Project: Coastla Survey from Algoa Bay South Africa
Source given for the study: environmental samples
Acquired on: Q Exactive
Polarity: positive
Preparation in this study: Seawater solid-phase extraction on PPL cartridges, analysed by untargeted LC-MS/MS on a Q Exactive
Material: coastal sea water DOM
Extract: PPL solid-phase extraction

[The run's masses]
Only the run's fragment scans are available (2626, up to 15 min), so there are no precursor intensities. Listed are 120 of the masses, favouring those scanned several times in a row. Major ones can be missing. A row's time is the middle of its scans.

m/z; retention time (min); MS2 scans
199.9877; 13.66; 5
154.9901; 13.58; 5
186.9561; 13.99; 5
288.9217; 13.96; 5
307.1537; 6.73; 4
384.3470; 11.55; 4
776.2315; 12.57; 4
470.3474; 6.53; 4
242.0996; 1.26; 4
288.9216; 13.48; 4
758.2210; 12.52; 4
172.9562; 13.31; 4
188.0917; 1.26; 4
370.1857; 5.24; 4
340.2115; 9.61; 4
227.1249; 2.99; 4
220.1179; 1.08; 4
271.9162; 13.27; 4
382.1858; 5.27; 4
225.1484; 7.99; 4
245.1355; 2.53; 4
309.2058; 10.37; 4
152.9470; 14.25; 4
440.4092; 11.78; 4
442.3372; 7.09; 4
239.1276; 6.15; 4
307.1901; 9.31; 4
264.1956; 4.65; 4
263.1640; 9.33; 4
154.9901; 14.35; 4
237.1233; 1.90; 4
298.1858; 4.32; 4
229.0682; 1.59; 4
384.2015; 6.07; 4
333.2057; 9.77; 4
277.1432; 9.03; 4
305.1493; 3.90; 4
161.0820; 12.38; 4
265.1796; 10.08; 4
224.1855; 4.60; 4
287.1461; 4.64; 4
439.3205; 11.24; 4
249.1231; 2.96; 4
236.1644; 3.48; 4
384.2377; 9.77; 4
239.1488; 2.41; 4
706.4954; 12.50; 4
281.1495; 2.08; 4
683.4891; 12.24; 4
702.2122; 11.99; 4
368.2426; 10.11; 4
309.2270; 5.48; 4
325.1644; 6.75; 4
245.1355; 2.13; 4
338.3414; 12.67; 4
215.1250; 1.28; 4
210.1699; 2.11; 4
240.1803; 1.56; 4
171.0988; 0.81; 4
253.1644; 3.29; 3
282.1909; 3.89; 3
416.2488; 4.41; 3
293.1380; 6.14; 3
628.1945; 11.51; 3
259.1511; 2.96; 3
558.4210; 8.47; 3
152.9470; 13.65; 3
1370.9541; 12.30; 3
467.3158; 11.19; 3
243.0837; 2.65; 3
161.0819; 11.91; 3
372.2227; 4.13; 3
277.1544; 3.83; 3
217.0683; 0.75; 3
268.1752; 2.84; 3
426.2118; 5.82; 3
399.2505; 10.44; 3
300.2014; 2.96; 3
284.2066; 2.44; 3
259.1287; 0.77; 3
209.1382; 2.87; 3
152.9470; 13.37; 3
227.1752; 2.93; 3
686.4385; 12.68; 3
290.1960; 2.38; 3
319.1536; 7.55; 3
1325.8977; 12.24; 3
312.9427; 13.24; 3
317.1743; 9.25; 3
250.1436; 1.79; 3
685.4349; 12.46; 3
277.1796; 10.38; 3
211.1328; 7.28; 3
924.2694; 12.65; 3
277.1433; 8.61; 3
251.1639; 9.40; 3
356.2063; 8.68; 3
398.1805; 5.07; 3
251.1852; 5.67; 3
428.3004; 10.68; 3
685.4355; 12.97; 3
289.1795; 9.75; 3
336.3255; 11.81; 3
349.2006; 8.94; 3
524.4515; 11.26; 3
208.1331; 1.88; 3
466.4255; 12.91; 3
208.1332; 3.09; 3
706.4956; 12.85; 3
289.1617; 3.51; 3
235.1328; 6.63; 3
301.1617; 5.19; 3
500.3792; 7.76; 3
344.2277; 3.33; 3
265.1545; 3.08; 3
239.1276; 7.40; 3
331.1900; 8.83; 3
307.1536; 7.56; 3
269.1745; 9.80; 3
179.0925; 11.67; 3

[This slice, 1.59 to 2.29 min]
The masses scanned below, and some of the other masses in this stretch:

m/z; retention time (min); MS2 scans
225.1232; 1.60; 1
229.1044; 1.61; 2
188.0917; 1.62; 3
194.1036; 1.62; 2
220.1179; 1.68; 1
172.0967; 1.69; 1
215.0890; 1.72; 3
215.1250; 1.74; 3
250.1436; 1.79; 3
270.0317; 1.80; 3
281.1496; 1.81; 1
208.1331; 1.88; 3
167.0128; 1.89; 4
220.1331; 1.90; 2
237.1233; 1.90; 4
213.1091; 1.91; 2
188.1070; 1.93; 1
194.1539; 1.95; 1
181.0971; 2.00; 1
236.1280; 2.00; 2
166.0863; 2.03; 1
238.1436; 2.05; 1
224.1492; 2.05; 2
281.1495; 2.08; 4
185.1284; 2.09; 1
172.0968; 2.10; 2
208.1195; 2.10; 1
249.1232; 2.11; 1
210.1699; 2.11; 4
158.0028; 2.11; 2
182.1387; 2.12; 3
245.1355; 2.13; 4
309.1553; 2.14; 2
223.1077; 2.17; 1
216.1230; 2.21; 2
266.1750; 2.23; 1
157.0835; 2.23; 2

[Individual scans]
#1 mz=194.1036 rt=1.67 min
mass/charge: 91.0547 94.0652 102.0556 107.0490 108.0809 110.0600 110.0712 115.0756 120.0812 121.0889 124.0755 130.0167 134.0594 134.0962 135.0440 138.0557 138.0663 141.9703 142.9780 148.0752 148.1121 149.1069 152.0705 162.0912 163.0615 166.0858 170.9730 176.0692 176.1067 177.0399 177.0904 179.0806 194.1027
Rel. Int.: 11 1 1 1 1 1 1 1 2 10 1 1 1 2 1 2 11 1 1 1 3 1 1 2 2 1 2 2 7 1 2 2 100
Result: Precursor loses CH5N to 163.0615. Ion formula probably C8H12N5O+. A better scan would help confirm this.

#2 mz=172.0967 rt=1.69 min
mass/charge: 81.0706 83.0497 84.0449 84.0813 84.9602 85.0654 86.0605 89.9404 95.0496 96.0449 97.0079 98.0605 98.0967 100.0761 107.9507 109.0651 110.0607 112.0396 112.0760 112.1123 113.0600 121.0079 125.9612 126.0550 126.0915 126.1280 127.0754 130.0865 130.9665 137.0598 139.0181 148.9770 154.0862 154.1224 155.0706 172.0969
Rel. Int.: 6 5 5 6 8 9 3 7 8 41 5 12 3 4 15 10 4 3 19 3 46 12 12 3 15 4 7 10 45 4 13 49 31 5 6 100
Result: Precursor loses H2O to 154.0862, C2H2O to 130.0865, CH2O2 to 126.0915, C2H4O2 to 112.0760. Assigned product ions: 113.0600 C6H9O2+, 96.0449 C5H6NO+. Ion formula C8H14NO3+; adduct and structure open.

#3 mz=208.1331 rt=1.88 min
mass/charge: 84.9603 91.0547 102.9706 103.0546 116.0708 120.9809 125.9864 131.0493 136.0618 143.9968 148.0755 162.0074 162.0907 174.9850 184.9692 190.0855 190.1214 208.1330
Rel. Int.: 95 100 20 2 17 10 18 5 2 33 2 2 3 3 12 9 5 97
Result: Assigned ions: 131.0493 C9H7O+, 116.0708 C5H10NO2+, 91.0547 C7H7+. Ion formula C12H18NO2+; adduct and structure open.

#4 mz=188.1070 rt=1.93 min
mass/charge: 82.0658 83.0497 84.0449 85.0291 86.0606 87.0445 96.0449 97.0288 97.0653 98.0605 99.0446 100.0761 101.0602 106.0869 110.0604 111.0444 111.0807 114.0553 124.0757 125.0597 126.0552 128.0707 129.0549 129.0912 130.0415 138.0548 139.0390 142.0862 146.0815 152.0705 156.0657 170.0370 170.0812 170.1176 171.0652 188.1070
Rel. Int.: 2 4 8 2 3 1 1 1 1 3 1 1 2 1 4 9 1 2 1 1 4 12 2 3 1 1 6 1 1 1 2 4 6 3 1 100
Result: Precursor loses C6H6 to 110.0604. Ion formula probably C12H14NO+.

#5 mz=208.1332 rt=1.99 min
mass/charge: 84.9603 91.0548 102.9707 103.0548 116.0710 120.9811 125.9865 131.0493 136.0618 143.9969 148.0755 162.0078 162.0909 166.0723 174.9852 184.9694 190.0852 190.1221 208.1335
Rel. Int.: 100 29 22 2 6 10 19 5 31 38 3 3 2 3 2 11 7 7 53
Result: Ion formula C12H18NO2+; adduct and structure open. Much of the strong signal is not assigned to this ion.

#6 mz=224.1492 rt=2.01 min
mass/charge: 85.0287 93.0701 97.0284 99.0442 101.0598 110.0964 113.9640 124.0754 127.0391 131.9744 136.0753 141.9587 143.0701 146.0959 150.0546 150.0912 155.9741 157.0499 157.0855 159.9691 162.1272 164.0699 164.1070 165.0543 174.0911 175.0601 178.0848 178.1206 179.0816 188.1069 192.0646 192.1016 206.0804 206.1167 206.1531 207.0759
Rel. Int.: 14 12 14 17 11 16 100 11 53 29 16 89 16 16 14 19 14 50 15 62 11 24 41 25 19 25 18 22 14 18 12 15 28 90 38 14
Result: Ion formula probably C9H22NO5+. Another ion of the same compound would help confirm this.

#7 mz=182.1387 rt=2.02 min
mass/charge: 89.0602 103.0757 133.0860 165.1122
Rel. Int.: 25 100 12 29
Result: Precursor loses NH3 to 165.1122. Peaks explained: 165.1122 C7H17O4+, 103.0757 C5H11O2+, 89.0602 C4H9O2+. Likely Triethylene glycol monomethyl ether, COCCOCCOCCO (C7H16O4, [M+NH4]+). Likely class: Organooxygen compounds.
Possible structures for C7H16O4 [M+NH4]+ (probability): Triethylene glycol monomethyl ether, COCCOCCOCCO, p=80% | something else, p=20%

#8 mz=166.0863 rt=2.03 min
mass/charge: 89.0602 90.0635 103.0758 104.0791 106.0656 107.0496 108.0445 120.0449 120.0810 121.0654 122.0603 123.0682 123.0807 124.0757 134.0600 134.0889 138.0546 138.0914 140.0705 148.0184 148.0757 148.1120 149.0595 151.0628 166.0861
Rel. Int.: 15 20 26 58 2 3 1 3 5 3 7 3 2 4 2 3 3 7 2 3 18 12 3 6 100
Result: Precursor loses H2O to 148.0757, CO to 138.0914. C9H12NO2+; most likely C9H11NO2 as [M+H]+. No structure assigned.

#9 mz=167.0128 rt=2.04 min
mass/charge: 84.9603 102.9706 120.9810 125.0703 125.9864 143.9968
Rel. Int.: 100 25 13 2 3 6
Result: Likely inorganic or metal-containing ion.

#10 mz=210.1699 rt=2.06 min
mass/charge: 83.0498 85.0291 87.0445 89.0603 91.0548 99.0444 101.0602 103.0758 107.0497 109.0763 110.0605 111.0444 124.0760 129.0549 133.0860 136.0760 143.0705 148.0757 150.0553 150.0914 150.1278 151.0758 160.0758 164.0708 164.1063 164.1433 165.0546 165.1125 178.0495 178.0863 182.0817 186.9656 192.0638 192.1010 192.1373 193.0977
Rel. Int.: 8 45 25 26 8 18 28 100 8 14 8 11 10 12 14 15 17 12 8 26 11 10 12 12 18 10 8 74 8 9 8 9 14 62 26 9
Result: Precursor loses C2H7N to 165.1125. C9H24NO4+; most likely C9H20O4 as [M+NH4]+. No structure assigned. Likely class: Organooxygen compounds. A better scan would help confirm this.

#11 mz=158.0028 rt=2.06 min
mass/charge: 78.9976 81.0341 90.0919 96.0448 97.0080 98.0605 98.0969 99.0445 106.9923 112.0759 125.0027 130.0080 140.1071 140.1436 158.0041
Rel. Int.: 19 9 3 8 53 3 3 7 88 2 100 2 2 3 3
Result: Formula: undetermined. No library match.

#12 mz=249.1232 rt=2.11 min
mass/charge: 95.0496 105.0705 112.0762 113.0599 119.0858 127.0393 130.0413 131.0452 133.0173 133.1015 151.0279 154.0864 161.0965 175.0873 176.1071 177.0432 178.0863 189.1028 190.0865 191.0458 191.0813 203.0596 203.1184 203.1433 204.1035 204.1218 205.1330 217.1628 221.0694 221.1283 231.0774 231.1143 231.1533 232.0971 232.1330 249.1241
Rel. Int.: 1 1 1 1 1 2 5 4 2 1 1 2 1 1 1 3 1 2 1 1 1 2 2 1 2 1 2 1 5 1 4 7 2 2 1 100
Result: Precursor loses NH3 to 232.0971, CO2 to 205.1330, CH2O2 to 203.1184, C2H4O2 to 189.1028. Ion formula C13H17N2O3+; adduct and structure open.

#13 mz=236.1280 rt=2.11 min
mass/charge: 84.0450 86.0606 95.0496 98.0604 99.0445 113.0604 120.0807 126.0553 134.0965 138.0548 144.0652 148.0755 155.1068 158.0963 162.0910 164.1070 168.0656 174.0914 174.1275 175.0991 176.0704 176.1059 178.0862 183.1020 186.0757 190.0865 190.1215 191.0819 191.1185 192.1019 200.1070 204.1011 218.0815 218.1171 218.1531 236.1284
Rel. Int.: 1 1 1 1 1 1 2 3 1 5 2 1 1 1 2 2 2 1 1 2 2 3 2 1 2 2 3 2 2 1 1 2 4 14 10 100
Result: Precursor loses H2O to 218.1171, CH4O to 204.1011, C2H6O to 190.0865, C5H8 to 168.0656. Assigned product ions: 218.1171 C13H16NO2+, 204.1011 C12H14NO2+, 176.0704 C10H10NO2+, 162.0910 C10H12NO+, 138.0548 C7H8NO2+, 126.0553 C6H8NO2+. C13H18NO3+; most likely C13H17NO3 as [M+H]+. No structure assigned.

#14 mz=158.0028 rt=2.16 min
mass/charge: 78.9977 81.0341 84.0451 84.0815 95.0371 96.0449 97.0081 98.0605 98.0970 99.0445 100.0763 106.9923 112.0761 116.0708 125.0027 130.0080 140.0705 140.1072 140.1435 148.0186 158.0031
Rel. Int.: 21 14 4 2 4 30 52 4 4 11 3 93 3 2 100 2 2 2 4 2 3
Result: Formula: undetermined. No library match.

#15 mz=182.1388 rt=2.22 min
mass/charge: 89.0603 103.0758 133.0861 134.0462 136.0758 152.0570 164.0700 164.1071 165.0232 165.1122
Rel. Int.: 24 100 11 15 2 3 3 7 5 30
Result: Precursor loses NH3 to 165.1122. Likely Triethylene glycol monomethyl ether, COCCOCCOCCO (C7H16O4, [M+NH4]+). Likely class: Organooxygen compounds.
Possible structures for C7H16O4 [M+NH4]+ (probability): Triethylene glycol monomethyl ether, COCCOCCOCCO, p=79% | something else, p=21%

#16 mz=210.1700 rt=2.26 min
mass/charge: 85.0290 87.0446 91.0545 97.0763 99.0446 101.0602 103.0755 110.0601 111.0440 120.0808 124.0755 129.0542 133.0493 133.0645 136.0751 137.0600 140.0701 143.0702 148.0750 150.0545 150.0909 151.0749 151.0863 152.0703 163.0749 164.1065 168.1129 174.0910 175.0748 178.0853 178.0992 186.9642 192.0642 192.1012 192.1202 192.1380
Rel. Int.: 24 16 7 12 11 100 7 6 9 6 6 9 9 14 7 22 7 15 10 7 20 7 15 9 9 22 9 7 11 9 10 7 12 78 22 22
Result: Ion formula C9H24NO4+; adduct and structure open. A better scan would help confirm this.

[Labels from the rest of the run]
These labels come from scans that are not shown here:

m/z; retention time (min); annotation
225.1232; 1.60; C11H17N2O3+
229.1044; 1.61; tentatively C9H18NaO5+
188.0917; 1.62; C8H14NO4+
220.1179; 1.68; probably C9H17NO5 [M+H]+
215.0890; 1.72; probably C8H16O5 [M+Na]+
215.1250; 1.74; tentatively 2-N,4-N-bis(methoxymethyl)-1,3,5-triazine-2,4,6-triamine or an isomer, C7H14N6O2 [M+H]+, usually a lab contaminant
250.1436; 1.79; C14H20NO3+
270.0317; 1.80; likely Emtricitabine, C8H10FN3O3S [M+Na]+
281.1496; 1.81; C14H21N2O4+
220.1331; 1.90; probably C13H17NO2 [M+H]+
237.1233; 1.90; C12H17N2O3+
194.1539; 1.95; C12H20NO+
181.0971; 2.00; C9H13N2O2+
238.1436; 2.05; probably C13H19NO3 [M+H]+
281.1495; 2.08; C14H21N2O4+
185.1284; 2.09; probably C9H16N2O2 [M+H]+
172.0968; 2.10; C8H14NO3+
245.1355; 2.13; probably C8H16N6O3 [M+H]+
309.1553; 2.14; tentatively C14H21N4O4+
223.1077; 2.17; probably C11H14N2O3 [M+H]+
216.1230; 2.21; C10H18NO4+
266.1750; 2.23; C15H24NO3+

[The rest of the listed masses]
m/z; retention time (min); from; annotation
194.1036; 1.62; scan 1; tentatively C8H12N5O+
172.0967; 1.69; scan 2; C8H14NO3+
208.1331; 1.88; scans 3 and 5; probably C12H18NO2+
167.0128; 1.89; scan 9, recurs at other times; probably an inorganic or metal-containing ion (perhaps background, or a peak's tail)
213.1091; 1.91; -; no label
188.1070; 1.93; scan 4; tentatively C12H14NO+
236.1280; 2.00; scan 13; probably C13H17NO3 [M+H]+
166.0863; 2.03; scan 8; probably C9H11NO2 [M+H]+
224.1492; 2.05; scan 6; tentatively C9H22NO5+
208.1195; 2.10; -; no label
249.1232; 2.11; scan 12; C13H17N2O3+
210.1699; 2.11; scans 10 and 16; probably C9H20O4 [M+NH4]+
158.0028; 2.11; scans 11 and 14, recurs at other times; no label (perhaps background, or a peak's tail)
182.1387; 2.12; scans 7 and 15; likely Triethylene glycol monomethyl ether, C7H16O4 [M+NH4]+, usually a lab contaminant
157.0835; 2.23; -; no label